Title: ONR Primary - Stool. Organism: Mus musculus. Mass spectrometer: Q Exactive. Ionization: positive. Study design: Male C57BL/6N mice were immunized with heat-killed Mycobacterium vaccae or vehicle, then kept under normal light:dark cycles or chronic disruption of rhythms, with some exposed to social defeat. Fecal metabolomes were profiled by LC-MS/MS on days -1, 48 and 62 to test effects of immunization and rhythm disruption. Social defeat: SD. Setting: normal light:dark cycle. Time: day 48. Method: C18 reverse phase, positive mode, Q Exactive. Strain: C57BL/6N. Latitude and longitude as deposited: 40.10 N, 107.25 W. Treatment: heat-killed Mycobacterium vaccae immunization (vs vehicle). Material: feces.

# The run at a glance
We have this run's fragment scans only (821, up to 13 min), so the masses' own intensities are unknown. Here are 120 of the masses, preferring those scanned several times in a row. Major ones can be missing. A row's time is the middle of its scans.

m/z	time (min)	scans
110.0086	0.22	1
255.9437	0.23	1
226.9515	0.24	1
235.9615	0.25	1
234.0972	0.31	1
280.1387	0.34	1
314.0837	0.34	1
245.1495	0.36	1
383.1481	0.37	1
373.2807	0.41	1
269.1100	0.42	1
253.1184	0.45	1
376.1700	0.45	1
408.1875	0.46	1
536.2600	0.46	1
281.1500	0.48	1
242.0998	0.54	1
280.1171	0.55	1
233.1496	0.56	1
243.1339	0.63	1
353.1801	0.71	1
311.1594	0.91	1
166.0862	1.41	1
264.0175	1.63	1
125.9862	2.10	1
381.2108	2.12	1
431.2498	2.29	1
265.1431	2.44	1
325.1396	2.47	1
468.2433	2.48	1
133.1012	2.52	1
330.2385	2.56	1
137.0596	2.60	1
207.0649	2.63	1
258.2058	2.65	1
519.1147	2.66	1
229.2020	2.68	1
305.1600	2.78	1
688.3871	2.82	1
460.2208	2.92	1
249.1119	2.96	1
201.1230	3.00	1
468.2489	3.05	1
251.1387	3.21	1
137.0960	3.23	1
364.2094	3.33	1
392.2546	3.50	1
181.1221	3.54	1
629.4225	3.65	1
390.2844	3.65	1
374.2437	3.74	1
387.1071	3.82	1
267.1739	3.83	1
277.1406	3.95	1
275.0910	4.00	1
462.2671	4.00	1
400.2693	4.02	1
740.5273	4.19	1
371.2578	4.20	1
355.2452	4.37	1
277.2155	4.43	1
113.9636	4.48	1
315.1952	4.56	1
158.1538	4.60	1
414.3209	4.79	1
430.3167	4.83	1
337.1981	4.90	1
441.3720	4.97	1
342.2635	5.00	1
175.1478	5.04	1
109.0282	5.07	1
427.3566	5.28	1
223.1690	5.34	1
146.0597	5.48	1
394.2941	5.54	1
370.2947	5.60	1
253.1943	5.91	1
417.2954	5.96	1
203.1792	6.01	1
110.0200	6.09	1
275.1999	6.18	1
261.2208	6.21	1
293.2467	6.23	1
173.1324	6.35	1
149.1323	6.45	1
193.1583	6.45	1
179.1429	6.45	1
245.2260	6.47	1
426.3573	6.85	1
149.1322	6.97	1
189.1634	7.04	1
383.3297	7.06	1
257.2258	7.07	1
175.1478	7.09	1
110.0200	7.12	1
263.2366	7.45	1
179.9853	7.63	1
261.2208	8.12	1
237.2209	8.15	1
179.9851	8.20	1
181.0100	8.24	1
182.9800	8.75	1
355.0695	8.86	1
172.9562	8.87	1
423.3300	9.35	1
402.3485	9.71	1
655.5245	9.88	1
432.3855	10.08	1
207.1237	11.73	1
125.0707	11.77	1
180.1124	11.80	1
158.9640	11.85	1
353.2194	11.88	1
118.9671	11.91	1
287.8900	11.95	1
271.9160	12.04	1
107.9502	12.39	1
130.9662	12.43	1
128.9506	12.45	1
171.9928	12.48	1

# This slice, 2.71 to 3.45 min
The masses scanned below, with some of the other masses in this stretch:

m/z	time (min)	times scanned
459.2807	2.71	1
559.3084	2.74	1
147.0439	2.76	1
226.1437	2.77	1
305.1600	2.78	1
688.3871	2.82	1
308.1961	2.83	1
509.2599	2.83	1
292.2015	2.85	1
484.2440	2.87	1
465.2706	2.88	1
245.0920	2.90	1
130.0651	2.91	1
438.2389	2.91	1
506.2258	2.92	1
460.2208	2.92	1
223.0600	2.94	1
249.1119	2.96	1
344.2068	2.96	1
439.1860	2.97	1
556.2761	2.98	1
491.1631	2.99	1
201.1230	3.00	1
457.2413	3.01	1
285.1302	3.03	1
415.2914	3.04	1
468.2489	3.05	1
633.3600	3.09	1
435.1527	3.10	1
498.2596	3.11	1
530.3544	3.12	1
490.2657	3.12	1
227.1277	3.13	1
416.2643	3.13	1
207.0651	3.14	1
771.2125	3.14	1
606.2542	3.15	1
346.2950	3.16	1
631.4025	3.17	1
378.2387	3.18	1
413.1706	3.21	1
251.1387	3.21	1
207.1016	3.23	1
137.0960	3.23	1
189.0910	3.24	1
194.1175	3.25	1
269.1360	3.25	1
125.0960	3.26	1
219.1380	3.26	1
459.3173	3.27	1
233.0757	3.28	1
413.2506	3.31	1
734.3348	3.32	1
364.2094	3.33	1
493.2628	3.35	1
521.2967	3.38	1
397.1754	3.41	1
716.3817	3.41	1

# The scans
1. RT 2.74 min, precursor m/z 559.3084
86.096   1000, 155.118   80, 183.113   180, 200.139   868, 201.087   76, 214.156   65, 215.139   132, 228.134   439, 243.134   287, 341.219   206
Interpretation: C24H43N6O9+; most likely C24H42N6O9 as [M+H]+. No structure assigned. (p = 0.88).
Annotated peaks: 86.096 C5H12N+ | 155.118 C8H15N2O+ | 183.113 C9H15N2O2+ | 200.139 C9H18N3O2+ | 201.087 C8H13N2O4+ | 215.139 C10H19N2O3+ | 228.134 C10H18N3O3+ | 243.134 C11H19N2O4+ | 341.219 C16H29N4O4+

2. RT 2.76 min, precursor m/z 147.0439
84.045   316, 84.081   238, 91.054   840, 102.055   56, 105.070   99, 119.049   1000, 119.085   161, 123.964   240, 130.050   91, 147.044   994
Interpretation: Mass differences fit CO to 119.049. By mass alone: 91.054 C7H7+, 84.081 C5H10N+, 84.045 C4H6NO+.

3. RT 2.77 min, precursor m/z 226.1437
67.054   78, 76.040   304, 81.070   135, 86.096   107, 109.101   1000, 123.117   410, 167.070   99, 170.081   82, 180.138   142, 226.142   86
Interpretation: Composition C12H20NO3+; not identified further. (p = 1.00).
Annotated peaks: 67.054 C5H7+ | 76.040 C2H6NO2+ | 81.070 C6H9+ | 86.096 C5H12N+ | 109.101 C8H13+ | 123.117 C9H15+ | 167.070 C9H11O3+ | 170.081 C8H12NO3+ | 180.138 C11H18NO+ | 226.142 C12H20NO3+ (precursor)

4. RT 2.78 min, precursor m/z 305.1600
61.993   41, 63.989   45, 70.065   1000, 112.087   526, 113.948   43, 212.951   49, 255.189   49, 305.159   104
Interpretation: Candidate ion formulas, none certain: C15H21N4O3+, score 0.57. Top candidate: [M+H]+ of C15H20N4O3. Assuming C15H21N4O3+: peaks explained: 112.087 C5H10N3+, 70.065 C4H8N+.

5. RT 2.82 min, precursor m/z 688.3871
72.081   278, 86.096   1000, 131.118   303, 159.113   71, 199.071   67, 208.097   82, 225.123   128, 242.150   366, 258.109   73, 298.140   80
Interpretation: C30H54N7O11+; most likely C30H53N7O11 as [M+H]+. No structure assigned. (p = 0.76).
Annotated peaks: 72.081 C4H10N+ | 86.096 C5H12N+ | 131.118 C6H15N2O+ | 159.113 C7H15N2O2+ | 199.071 C8H11N2O4+ | 208.097 C11H14NO3+ | 225.123 C11H17N2O3+ | 242.150 C11H20N3O3+ | 258.109 C10H16N3O5+

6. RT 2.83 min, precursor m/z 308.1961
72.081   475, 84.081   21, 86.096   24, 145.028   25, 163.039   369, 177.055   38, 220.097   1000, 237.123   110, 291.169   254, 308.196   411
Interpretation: Composition C16H26N3O3+; not identified further. (p = 1.00).
Annotated peaks: 72.081 C4H10N+ | 163.039 C9H7O3+ | 220.097 C12H14NO3+ | 237.123 C12H17N2O3+ | 291.169 C16H23N2O3+ | 308.196 C16H26N3O3+ (precursor)

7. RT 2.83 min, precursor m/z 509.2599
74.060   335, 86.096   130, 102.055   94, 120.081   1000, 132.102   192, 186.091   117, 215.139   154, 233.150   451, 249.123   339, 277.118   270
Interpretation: C24H37N4O8+; most likely C24H36N4O8 as [M+H]+. No structure assigned. (p = 0.93).
Annotated peaks: 74.060 C3H8NO+ | 86.096 C5H12N+ | 102.055 C4H8NO2+ | 120.081 C8H10N+ | 132.102 C6H14NO2+ | 186.091 C12H12NO+ | 215.139 C10H19N2O3+ | 233.150 C10H21N2O4+ | 249.123 C13H17N2O3+ | 277.118 C14H17N2O4+

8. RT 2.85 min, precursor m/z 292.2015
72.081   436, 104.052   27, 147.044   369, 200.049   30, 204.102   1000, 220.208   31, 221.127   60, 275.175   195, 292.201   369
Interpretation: Composition C16H26N3O2+; not identified further. (p = 1.00).
Annotated peaks: 72.081 C4H10N+ | 147.044 C9H7O2+ | 204.102 C12H14NO2+ | 275.175 C16H23N2O2+ | 292.201 C16H26N3O2+ (precursor)

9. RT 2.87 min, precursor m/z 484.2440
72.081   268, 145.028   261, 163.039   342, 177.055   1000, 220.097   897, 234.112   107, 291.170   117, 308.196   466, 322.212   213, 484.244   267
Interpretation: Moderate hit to Caffeoyl,feruloyl-spermidine, COc1cc(C=CC(=O)NCCCCNCCCNC(=O)C=Cc2ccc(O)c(O)c2)ccc1O; C26H33N3O6 as [M+H]+. The formula is firmer than the structure.
Annotated peaks: 163.039 C9H7O3+ | 177.055 C10H9O3+ | 220.097 C12H14NO3+ | 291.170 C16H23N2O3+ | 308.196 C16H26N3O3+ | 322.212 C17H28N3O3+ | 484.244 C26H34N3O6+ (precursor)

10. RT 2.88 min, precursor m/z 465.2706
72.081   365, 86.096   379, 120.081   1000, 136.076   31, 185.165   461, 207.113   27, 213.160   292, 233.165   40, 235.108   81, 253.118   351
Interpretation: Composition C23H37N4O6+; not identified further. (p = 1.00).
Annotated peaks: 72.081 C4H10N+ | 86.096 C5H12N+ | 120.081 C8H10N+ | 185.165 C10H21N2O+ | 213.160 C11H21N2O2+ | 235.108 C12H15N2O3+ | 253.118 C12H17N2O4+

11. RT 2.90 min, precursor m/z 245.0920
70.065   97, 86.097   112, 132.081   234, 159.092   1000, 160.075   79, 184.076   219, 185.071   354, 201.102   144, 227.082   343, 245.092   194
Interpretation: Composition C13H13N2O3+; not identified further. (p = 1.00).
Ranked candidates for C13H12N2O3 [M+H]+: O=C(O)CC(=O)NC=Cc1c[nH]c2ccccc12 (in silico) (0.10) | 4-(1H-indol-3-yl)-2-oxopyrrolidine-3-carboxylic acid, O=C(O)C1C(=O)NCC1c1c[nH]c2ccccc12 (0.08) | other (0.82)
Annotated peaks: 70.065 C4H8N+ | 132.081 C9H10N+ | 159.092 C10H11N2+ | 160.075 C10H10NO+ | 184.076 C12H10NO+ | 185.071 C11H9N2O+ | 201.102 C12H13N2O+ | 227.082 C13H11N2O2+ | 245.092 C13H13N2O3+ (precursor)

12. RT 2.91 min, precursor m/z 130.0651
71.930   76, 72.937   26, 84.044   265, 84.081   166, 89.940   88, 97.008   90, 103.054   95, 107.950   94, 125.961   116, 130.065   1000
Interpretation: Composition C9H8N+; not identified further. This ion alone may not settle the call.

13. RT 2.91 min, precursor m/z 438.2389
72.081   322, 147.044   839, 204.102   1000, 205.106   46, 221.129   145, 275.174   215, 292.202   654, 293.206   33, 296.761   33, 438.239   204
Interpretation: Level 3: C25H31N3O4 | [M+H]+ | Dicoumaroyl Spermidine or isomer | O=C(C=Cc1ccc(O)cc1)NCCCCNCCCNC(=O)C=Cc1ccc(O)cc1.
Annotated peaks: 72.081 C4H10N+ | 147.044 C9H7O2+ | 204.102 C12H14NO2+ | 221.129 C12H17N2O2+ | 292.202 C16H26N3O2+ | 438.239 C25H32N3O4+ (precursor)

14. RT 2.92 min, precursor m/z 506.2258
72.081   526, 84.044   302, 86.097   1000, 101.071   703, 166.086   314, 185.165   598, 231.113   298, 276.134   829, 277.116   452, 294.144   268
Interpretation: Comes out with scan 9, and the two masses fit one molecule, C26H33N3O6, as [M+H]+ there and [M+Na]+ here. From this scan alone: By mass alone: 101.071 C4H9N2O+, 86.097 C5H12N+, 84.044 C4H6NO+, 72.081 C4H10N+.

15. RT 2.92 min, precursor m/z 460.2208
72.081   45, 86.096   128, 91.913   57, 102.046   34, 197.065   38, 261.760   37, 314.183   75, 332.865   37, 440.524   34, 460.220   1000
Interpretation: Comes out with scan 13, and together they fit one molecule, C25H31N3O4, as [M+H]+ there and [M+Na]+ here. The ion is then C25H31N3NaO4+.

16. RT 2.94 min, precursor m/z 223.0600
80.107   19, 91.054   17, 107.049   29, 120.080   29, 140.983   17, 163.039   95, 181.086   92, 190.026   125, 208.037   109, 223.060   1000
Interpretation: Formula C11H10O5 ([M+H]+), rings plus double bonds: 7. No structure assigned.
Annotated peaks: 91.054 C7H7+ | 107.049 C7H7O+ | 163.039 C9H7O3+ | 190.026 C10H6O4+• | 208.037 C10H8O5+• | 223.060 C11H11O5+ (precursor)

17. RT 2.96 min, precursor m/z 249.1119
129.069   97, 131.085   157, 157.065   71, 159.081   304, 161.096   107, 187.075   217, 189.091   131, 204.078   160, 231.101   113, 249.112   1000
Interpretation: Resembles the [M+H-H2O]+ spectrum of 1-[3-hydroxy-2-(2-hydroxypropan-2-yl)-2,3-dihydro-1-benzofuran-5-yl]ethanone (CC(=O)c1ccc2c(c1)C(O)C(C(C)(C)O)O2, m/z 219.1016); the precursor differs by +CH2O. That gives C14H17O4+. Treat the relationship as a lead only.
Annotated peaks: 129.069 C10H9+ | 131.085 C10H11+ | 157.065 C11H9O+ | 159.081 C11H11O+ | 161.096 C11H13O+ | 187.075 C12H11O2+ | 189.091 C12H13O2+ | 204.078 C12H12O3+• | 231.101 C14H15O3+ | 249.112 C14H17O4+ (precursor)

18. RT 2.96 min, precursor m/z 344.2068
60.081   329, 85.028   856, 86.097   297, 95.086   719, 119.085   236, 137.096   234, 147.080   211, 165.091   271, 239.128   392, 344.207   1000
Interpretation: Level 3: CAR 10:2;O2 | C17H29NO6 | [M+H]+.
Annotated peaks: 60.081 C3H10N+ | 85.028 C4H5O2+ | 86.097 C5H12N+ | 95.086 C7H11+ | 119.085 C9H11+ | 137.096 C9H13O+ | 147.080 C10H11O+ | 165.091 C10H13O2+ | 239.128 C13H19O4+ | 344.207 C17H30NO6+ (precursor)

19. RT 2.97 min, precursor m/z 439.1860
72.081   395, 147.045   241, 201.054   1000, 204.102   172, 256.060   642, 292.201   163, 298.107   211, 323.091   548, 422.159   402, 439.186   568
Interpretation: C24H27N2O6+; most likely C24H26N2O6 as [M+H]+. No structure assigned. (p = 0.84).
Annotated peaks: 72.081 C4H10N+ | 147.045 C9H7O2+ | 201.054 C12H9O3+ | 204.102 C12H14NO2+ | 256.060 C14H10NO4+ | 298.107 C17H16NO4+ | 323.091 C19H15O5+ | 422.159 C24H24NO6+ | 439.186 C24H27N2O6+ (precursor)

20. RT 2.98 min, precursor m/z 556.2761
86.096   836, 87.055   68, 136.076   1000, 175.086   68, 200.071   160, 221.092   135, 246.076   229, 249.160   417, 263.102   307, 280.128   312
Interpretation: C28H38N5O7+; most likely C28H37N5O7 as [M+H]+. No structure assigned. (p = 0.96).
Ranked candidates for C28H37N5O7 [M+H]+: CCC(C)C(N)C(=O)NC(Cc1ccc(O)cc1)C(=O)NC(CC(N)=O)C(=O)NC(Cc1ccccc1)C(=O)O (in silico) (0.12) | other (0.88)
Annotated peaks: 86.096 C5H12N+ | 87.055 C3H7N2O+ | 136.076 C8H10NO+ | 175.086 C10H11N2O+ | 200.071 C12H10NO2+ | 221.092 C11H13N2O3+ | 246.076 C13H12NO4+ | 249.160 C14H21N2O2+ | 263.102 C13H15N2O4+ | 280.128 C13H18N3O4+

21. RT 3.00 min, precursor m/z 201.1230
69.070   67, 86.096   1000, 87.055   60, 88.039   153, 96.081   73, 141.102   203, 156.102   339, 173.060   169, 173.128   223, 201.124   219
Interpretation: Composition C9H17N2O3+; not identified further. (p = 0.98).
Ranked candidates for C9H16N2O3 [M+H]+: CC(C)CC1N=C(O)C(CO)N=C1O (0.11) | Cyclo-(Ile-Ser), CCC(C)C1NC(=O)C(CO)NC1=O (0.04) | other (0.85)
Annotated peaks: 69.070 C5H9+ | 86.096 C5H12N+ | 87.055 C3H7N2O+ | 88.039 C3H6NO2+ | 96.081 C6H10N+ | 141.102 C7H13N2O+ | 156.102 C8H14NO2+ | 173.128 C8H17N2O2+ | 201.124 C9H17N2O3+ (precursor)

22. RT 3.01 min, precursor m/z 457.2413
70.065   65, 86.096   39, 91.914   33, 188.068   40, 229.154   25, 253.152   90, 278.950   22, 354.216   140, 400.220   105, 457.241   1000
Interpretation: C22H34N4NaO5+; most likely C22H34N4O5 as [M+Na]+. No structure assigned. (p = 0.98). Class: Polypeptides.
Ranked candidates for C22H34N4O5 [M+Na]+: CCC(C)C(N)C(=O)NC(C(=O)NC(Cc1ccccc1)C(=O)NCC(=O)O)C(C)C (in silico) (0.05) | CC(C)CC(N)C(=O)NC(C(=O)NC(Cc1ccccc1)C(=O)NCC(=O)O)C(C)C (in silico) (0.04) | CCC(C)C(NC(=O)C(N)C(C)C)C(=O)NC(Cc1ccccc1)C(=O)NCC(=O)O (in silico) (0.03) | other (0.88)
Annotated peaks: 70.065 C4H8N+ | 86.096 C5H12N+ | 188.068 C9H11NNaO2+ | 253.152 C11H22N2NaO3+ | 354.216 C19H29N3NaO2+ | 400.220 C20H31N3NaO4+ | 457.241 C22H34N4NaO5+ (precursor)

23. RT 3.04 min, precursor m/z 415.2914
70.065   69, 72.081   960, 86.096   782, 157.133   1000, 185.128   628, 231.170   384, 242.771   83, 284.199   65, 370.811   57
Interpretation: C20H39N4O5+; most likely C20H38N4O5 as [M+H]+. No structure assigned. (p = 0.99). Class: Polypeptides.
Ranked candidates for C20H38N4O5 [M+H]+: CCC(C)C(NC(=O)C(NC(=O)C(NC(=O)C(C)N)C(C)CC)C(C)C)C(=O)O (in silico) (0.07) | CCC(C)C(NC(=O)C(C)N)C(=O)NC(C(=O)NC(CC(C)C)C(=O)O)C(C)C (in silico) (0.03) | other (0.90)
Annotated peaks: 70.065 C4H8N+ | 72.081 C4H10N+ | 86.096 C5H12N+ | 157.133 C8H17N2O+ | 185.128 C9H17N2O2+ | 231.170 C11H23N2O3+

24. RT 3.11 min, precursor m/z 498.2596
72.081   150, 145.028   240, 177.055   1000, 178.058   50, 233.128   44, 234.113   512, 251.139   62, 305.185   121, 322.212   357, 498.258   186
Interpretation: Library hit: Di-feruloyl-spermidine; C27H35N3O6; [M+H]+; COc1cc(C=CC(=O)NCCCCNCCCNC(=O)C=Cc2ccc(O)c(OC)c2)ccc1O.
Annotated peaks: 145.028 C9H5O2+ | 177.055 C10H9O3+ feruloyl acylium | 234.113 C13H16NO3+ | 305.185 C17H25N2O3+ | 322.212 C17H28N3O3+ | 498.258 C27H36N3O6+ (precursor)

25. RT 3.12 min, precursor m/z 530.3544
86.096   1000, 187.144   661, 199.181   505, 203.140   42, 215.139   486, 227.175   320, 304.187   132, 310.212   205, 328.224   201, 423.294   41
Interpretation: C25H48N5O7+; most likely C25H47N5O7 as [M+H]+. No structure assigned. (p = 0.96).
Annotated peaks: 86.096 C5H12N+ | 187.144 C9H19N2O2+ | 199.181 C11H23N2O+ | 203.140 C9H19N2O3+ | 215.139 C10H19N2O3+ | 227.175 C12H23N2O2+ | 304.187 C13H26N3O5+ | 310.212 C16H28N3O3+

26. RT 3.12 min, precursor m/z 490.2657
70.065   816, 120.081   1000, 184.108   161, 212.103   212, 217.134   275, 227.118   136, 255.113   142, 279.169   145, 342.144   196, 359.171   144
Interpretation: C24H36N5O6+; most likely C24H35N5O6 as [M+H]+. No structure assigned. (p = 0.98).
Ranked candidates for C24H35N5O6 [M+H]+: CC(C)CC(NC(=O)C(Cc1ccccc1)NC(=O)C1CCCN1C(=O)C(N)CC(N)=O)C(=O)O (in silico) (0.08) | CCC(C)C(NC(=O)C(Cc1ccccc1)NC(=O)C1CCCN1C(=O)C(N)CC(N)=O)C(=O)O (in silico) (0.06) | other (0.86)
Annotated peaks: 70.065 C4H8N+ | 120.081 C8H10N+ | 184.108 C8H14N3O2+ | 212.103 C9H14N3O3+ | 217.134 C13H17N2O+ | 227.118 C14H15N2O+ | 255.113 C15H15N2O2+ | 279.169 C15H23N2O3+ | 342.144 C18H20N3O4+ | 359.171 C18H23N4O4+

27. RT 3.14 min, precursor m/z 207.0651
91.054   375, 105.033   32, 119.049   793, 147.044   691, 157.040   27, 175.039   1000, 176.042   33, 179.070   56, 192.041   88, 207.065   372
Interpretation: Composition C11H11O4+; not identified further. (p = 1.00).
Annotated peaks: 91.054 C7H7+ | 119.049 C8H7O+ | 147.044 C9H7O2+ | 175.039 C10H7O3+ | 179.070 C10H11O3+ | 207.065 C11H11O4+ (precursor)

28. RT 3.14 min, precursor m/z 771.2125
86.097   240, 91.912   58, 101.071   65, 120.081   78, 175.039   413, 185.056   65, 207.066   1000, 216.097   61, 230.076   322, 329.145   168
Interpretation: By mass alone: 120.081 C8H10N+, 101.071 C4H9N2O+, 86.097 C5H12N+.

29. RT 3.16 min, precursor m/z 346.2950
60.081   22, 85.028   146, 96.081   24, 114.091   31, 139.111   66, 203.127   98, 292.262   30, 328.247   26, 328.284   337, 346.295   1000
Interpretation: Tentative composition C19H40NO4+. (p = 0.87).
Ranked candidates for C19H39NO4 [M+H]+: CCCCCCCCCCCCCC(O)C1NC(CO)C(O)C1O (0.22) | batzellaside C, CCCCCCCCCCCC(O)CC1CC(O)C(O)C(CO)N1 (0.12) | other (0.66)
Annotated peaks: 60.081 C3H10N+ | 85.028 C4H5O2+ | 96.081 C6H10N+ | 114.091 C6H12NO+ | 139.111 C9H15O+ | 203.127 C10H19O4+ | 292.262 C19H34NO+ | 328.284 C19H38NO3+ | 346.295 C19H40NO4+ (precursor)

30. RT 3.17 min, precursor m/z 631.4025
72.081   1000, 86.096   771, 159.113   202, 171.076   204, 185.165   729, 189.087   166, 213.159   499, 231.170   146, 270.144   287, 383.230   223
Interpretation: [M+H]+ of C29H54N6O9; a weak lead is CC(C)CC(N)C(=O)NC(C(=O)NC(C(=O)NC(C(=O)NC(CO)C(=O)NC(CC(C)C)C(=O)O)C(C)C)C(C)O)C(C)C or something close to it. (p = 0.51).
Annotated peaks: 72.081 C4H10N+ | 86.096 C5H12N+ | 159.113 C7H15N2O2+ | 171.076 C7H11N2O3+ | 185.165 C10H21N2O+ | 189.087 C7H13N2O4+ | 213.159 C11H21N2O2+ | 231.170 C11H23N2O3+ | 270.144 C12H20N3O4+

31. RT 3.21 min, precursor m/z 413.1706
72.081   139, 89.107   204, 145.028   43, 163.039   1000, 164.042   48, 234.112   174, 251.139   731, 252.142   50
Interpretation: [M+H]+ of C22H24N2O6; best candidate, uncertain: Dicaffeoylputrescine, O=C(C=Cc1ccc(O)c(O)c1)NCCCCNC(=O)C=Cc1ccc(O)c(O)c1. (p = 0.65). Class: Cinnamic acids and derivatives.
Ranked candidates for C22H24N2O6 [M+H]+: Dicaffeoylputrescine, O=C(C=Cc1ccc(O)c(O)c1)NCCCCNC(=O)C=Cc1ccc(O)c(O)c1 (0.65) | other (0.35)
Annotated peaks: 72.081 C4H10N+ | 89.107 C4H13N2+ | 145.028 C9H5O2+ | 163.039 C9H7O3+ | 234.112 C13H16NO3+ | 251.139 C13H19N2O3+

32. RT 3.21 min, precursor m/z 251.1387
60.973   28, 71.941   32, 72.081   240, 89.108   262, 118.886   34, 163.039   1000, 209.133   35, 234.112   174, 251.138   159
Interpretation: Composition C13H19N2O3+; not identified further. (p = 1.00).
Annotated peaks: 72.081 C4H10N+ | 89.108 C4H13N2+ | 163.039 C9H7O3+ | 234.112 C13H16NO3+ | 251.138 C13H19N2O3+ (precursor)

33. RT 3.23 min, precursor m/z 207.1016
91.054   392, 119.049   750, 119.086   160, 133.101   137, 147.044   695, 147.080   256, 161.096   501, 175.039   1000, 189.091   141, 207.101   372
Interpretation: Composition C12H15O3+; not identified further. (p = 0.99).
Annotated peaks: 91.054 C7H7+ | 119.049 C8H7O+ | 119.086 C9H11+ | 133.101 C10H13+ | 147.044 C9H7O2+ | 147.080 C10H11O+ | 161.096 C11H13O+ | 189.091 C12H13O2+ | 207.101 C12H15O3+ (precursor)

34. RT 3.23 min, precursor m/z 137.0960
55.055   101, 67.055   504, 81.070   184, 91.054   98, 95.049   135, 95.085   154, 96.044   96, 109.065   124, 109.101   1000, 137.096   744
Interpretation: Level 3: related to the [M+H-H2O]+ ion of Geranic acid, CC(C)=CCCC(C)=CC(=O)O, with -CH2 (-14.0157 Da). That gives C9H13O+. Treat the relationship as a lead only.
Annotated peaks: 55.055 C4H7+ | 67.055 C5H7+ | 81.070 C6H9+ | 91.054 C7H7+ | 95.049 C6H7O+ | 95.085 C7H11+ | 109.065 C7H9O+ | 109.101 C8H13+ | 137.096 C9H13O+ (precursor)

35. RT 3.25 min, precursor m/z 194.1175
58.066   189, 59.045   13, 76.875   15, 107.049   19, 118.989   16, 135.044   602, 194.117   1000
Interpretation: [M]+ of C11H16NO2; best candidate, uncertain: (4-carboxyphenyl)methyl-trimethylazanium, C[N+](C)(C)Cc1ccc(C(=O)O)cc1. (p = 0.58).
Ranked candidates for C11H16NO2 [M]+: (4-carboxyphenyl)methyl-trimethylazanium, C[N+](C)(C)Cc1ccc(C(=O)O)cc1 (0.58) | (3-carboxyphenyl)methyl-trimethylazanium, C[N+](C)(C)Cc1cccc(C(=O)O)c1 (0.06) | other (0.36)
Annotated peaks: 58.066 C3H8N+ | 135.044 C8H7O2+ | 194.117 C11H16NO2+ (precursor)

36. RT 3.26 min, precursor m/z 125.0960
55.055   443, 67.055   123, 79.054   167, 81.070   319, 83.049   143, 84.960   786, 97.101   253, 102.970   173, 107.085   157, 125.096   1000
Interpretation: C8H13O+; most likely C8H12O as [M+H]+. No structure assigned. (p = 0.75).
Annotated peaks: 55.055 C4H7+ | 67.055 C5H7+ | 79.054 C6H7+ | 81.070 C6H9+ | 83.049 C5H7O+ | 97.101 C7H13+ | 107.085 C8H11+ | 125.096 C8H13O+ (precursor)

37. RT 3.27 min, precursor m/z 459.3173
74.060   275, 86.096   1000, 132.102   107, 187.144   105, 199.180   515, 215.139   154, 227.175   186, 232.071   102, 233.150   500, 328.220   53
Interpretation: C22H43N4O6+; most likely C22H42N4O6 as [M+H]+. No structure assigned. (p = 0.99). Class: Polypeptides.
Annotated peaks: 74.060 C3H8NO+ | 86.096 C5H12N+ | 132.102 C6H14NO2+ | 187.144 C9H19N2O2+ | 199.180 C11H23N2O+ | 215.139 C10H19N2O3+ | 227.175 C12H23N2O2+ | 232.071 C11H10N3O3+ | 233.150 C10H21N2O4+

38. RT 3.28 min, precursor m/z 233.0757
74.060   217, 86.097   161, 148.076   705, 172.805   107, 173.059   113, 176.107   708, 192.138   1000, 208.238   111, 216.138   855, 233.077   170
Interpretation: By mass alone: 74.060 C3H8NO+.

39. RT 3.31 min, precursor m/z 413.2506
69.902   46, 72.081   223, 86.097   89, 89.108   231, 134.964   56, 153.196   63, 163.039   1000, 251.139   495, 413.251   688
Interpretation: By mass alone: 89.108 C4H13N2+, 86.097 C5H12N+, 72.081 C4H10N+.

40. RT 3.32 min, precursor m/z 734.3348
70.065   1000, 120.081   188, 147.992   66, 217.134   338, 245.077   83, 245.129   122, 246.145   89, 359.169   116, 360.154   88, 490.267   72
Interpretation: C33H48N7O12+; most likely C33H47N7O12 as [M+H]+. No structure assigned. (p = 0.97). Class: Polypeptides.
Annotated peaks: 70.065 C4H8N+ | 120.081 C8H10N+ | 217.134 C13H17N2O+ | 245.129 C14H17N2O2+ | 246.145 C10H20N3O4+ | 359.169 C17H27O8+ | 490.267 C24H36N5O6+

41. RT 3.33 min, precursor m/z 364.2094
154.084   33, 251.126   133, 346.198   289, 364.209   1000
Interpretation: C18H31NNaO5+; most likely C18H31NO5 as [M+Na]+. No structure assigned. (p = 0.80).
Annotated peaks: 154.084 C6H13NNaO2+ | 251.126 C12H20NaO4+ | 346.198 C18H29NNaO4+ | 364.209 C18H31NNaO5+ (precursor)

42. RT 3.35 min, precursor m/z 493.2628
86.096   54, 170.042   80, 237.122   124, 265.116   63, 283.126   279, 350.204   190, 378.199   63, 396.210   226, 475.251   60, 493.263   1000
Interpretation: C22H38N4NaO7+; most likely C22H38N4O7 as [M+Na]+. No structure assigned. (p = 0.99).
Annotated peaks: 86.096 C5H12N+ | 170.042 C5H9NNaO4+ | 237.122 C10H18N2NaO3+ | 265.116 C11H18N2NaO4+ | 283.126 C11H20N2NaO5+ | 350.204 C16H29N3NaO4+ | 378.199 C17H29N3NaO5+ | 396.210 C17H31N3NaO6+ | 475.251 C22H36N4NaO6+ | 493.263 C22H38N4NaO7+ (precursor)

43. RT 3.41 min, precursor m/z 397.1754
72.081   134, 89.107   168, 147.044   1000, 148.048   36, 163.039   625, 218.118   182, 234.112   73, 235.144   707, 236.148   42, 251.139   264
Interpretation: Likely O=C(C=Cc1ccc(O)cc1)NCCCCNC(=O)C=Cc1ccc(O)c(O)c1 (C22H24N2O5, [M+H]+). (p = 0.75).
Ranked candidates for C22H24N2O5 [M+H]+: O=C(C=Cc1ccc(O)cc1)NCCCCNC(=O)C=Cc1ccc(O)c(O)c1 (0.75) | other (0.25)
Annotated peaks: 72.081 C4H10N+ | 89.107 C4H13N2+ | 147.044 C9H7O2+ coumaroyl acylium | 163.039 C9H7O3+ caffeoyl acylium | 218.118 C13H16NO2+ | 234.112 C13H16NO3+ | 235.144 C13H19N2O2+ | 251.139 C13H19N2O3+

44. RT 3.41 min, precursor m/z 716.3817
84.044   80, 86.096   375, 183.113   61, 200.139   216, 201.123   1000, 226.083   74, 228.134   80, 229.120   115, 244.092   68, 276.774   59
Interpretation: C31H54N7O12+; most likely C31H53N7O12 as [M+H]+. No structure assigned. (p = 0.88). Class: Carboxylic acids and derivatives.
Annotated peaks: 84.044 C4H6NO+ | 86.096 C5H12N+ | 183.113 C9H15N2O2+ | 200.139 C9H18N3O2+ | 201.123 C9H17N2O3+ | 228.134 C10H18N3O3+ | 229.120 C11H13N6+ | 244.092 C9H14N3O5+

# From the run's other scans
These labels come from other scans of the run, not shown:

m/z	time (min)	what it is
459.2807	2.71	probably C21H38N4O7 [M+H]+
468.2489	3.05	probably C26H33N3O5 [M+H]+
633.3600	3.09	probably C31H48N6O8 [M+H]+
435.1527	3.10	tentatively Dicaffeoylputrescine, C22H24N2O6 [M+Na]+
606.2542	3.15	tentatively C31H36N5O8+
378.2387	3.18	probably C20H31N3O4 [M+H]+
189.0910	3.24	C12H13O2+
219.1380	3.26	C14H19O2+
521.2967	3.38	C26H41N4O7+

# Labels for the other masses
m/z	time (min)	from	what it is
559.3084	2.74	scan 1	probably C24H42N6O9 [M+H]+
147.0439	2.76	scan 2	unknown
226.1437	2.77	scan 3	C12H20NO3+
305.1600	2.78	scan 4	unknown
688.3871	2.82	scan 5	probably C30H53N7O11 [M+H]+
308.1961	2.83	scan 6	C16H26N3O3+
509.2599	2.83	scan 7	probably C24H36N4O8 [M+H]+
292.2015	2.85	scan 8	C16H26N3O2+
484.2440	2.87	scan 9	tentatively Caffeoyl,feruloyl-spermidine or an isomer, C26H33N3O6 [M+H]+
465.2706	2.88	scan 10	C23H37N4O6+
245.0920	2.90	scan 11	C13H13N2O3+
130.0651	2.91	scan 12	probably C9H8N+
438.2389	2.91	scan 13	tentatively Dicoumaroyl Spermidine or an isomer, C25H31N3O4 [M+H]+
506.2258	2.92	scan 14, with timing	probably [M+Na]+ of the molecule that gives 484.2440 (tentatively Caffeoyl,feruloyl-spermidine or an isomer)
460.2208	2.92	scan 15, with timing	probably [M+Na]+ of the molecule that gives 438.2389 (tentatively Dicoumaroyl Spermidine or an isomer)
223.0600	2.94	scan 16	probably C11H10O5 [M+H]+
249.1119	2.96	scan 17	C14H17O4+
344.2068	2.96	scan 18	CAR 10:2;O2, C17H29NO6 [M+H]+
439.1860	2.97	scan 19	probably C24H26N2O6 [M+H]+
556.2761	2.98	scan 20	probably C28H37N5O7 [M+H]+
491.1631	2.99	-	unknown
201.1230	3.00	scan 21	C9H17N2O3+
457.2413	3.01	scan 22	probably C22H34N4O5 [M+Na]+
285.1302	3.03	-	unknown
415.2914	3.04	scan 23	probably C20H38N4O5 [M+H]+
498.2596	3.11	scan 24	putatively Di-feruloyl-spermidine, C27H35N3O6 [M+H]+
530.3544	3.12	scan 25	probably C25H47N5O7 [M+H]+
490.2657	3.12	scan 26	probably C24H35N5O6 [M+H]+
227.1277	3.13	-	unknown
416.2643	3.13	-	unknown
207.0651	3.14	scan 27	C11H11O4+
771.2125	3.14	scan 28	unknown
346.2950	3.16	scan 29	tentatively C19H40NO4+
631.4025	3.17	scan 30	tentatively CC(C)CC(N)C(=O)NC(C(=O)NC(C(=O)NC(C(=O)NC(CO)C(=O)NC(CC(C)C)C(=O)O)C(C)C)C(C)O)C(C)C or an isomer, C29H54N6O9 [M+H]+
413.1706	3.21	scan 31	tentatively Dicaffeoylputrescine, C22H24N2O6 [M+H]+
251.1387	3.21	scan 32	C13H19N2O3+
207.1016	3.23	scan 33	C12H15O3+
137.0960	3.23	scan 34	C9H13O+
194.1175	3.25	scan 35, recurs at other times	tentatively (4-carboxyphenyl)methyl-trimethylazanium, C11H16NO2 [M]+, usually a lab contaminant (perhaps background, or a peak's tail)
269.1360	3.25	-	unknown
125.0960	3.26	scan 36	probably C8H12O [M+H]+
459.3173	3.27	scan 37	probably C22H42N4O6 [M+H]+
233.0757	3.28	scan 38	unknown
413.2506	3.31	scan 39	unknown
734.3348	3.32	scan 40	probably C33H47N7O12 [M+H]+
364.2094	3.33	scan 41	probably C18H31NO5 [M+Na]+
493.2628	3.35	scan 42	probably C22H38N4O7 [M+Na]+
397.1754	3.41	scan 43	likely O=C(C=Cc1ccc(O)cc1)NCCCCNC(=O)C=Cc1ccc(O)c(O)c1, C22H24N2O5 [M+H]+
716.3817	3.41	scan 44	probably C31H53N7O12 [M+H]+

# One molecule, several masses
- At 2.87 min, 2 masses probably come from one molecule, tentatively Caffeoyl,feruloyl-spermidine or an isomer (C26H33N3O6): 484.2440 [M+H]+ and 506.2258 [M+Na]+.
- At 2.91 min, 2 masses probably come from one molecule, tentatively Dicoumaroyl Spermidine or an isomer (C25H31N3O4): 438.2389 [M+H]+ and 460.2208 [M+Na]+.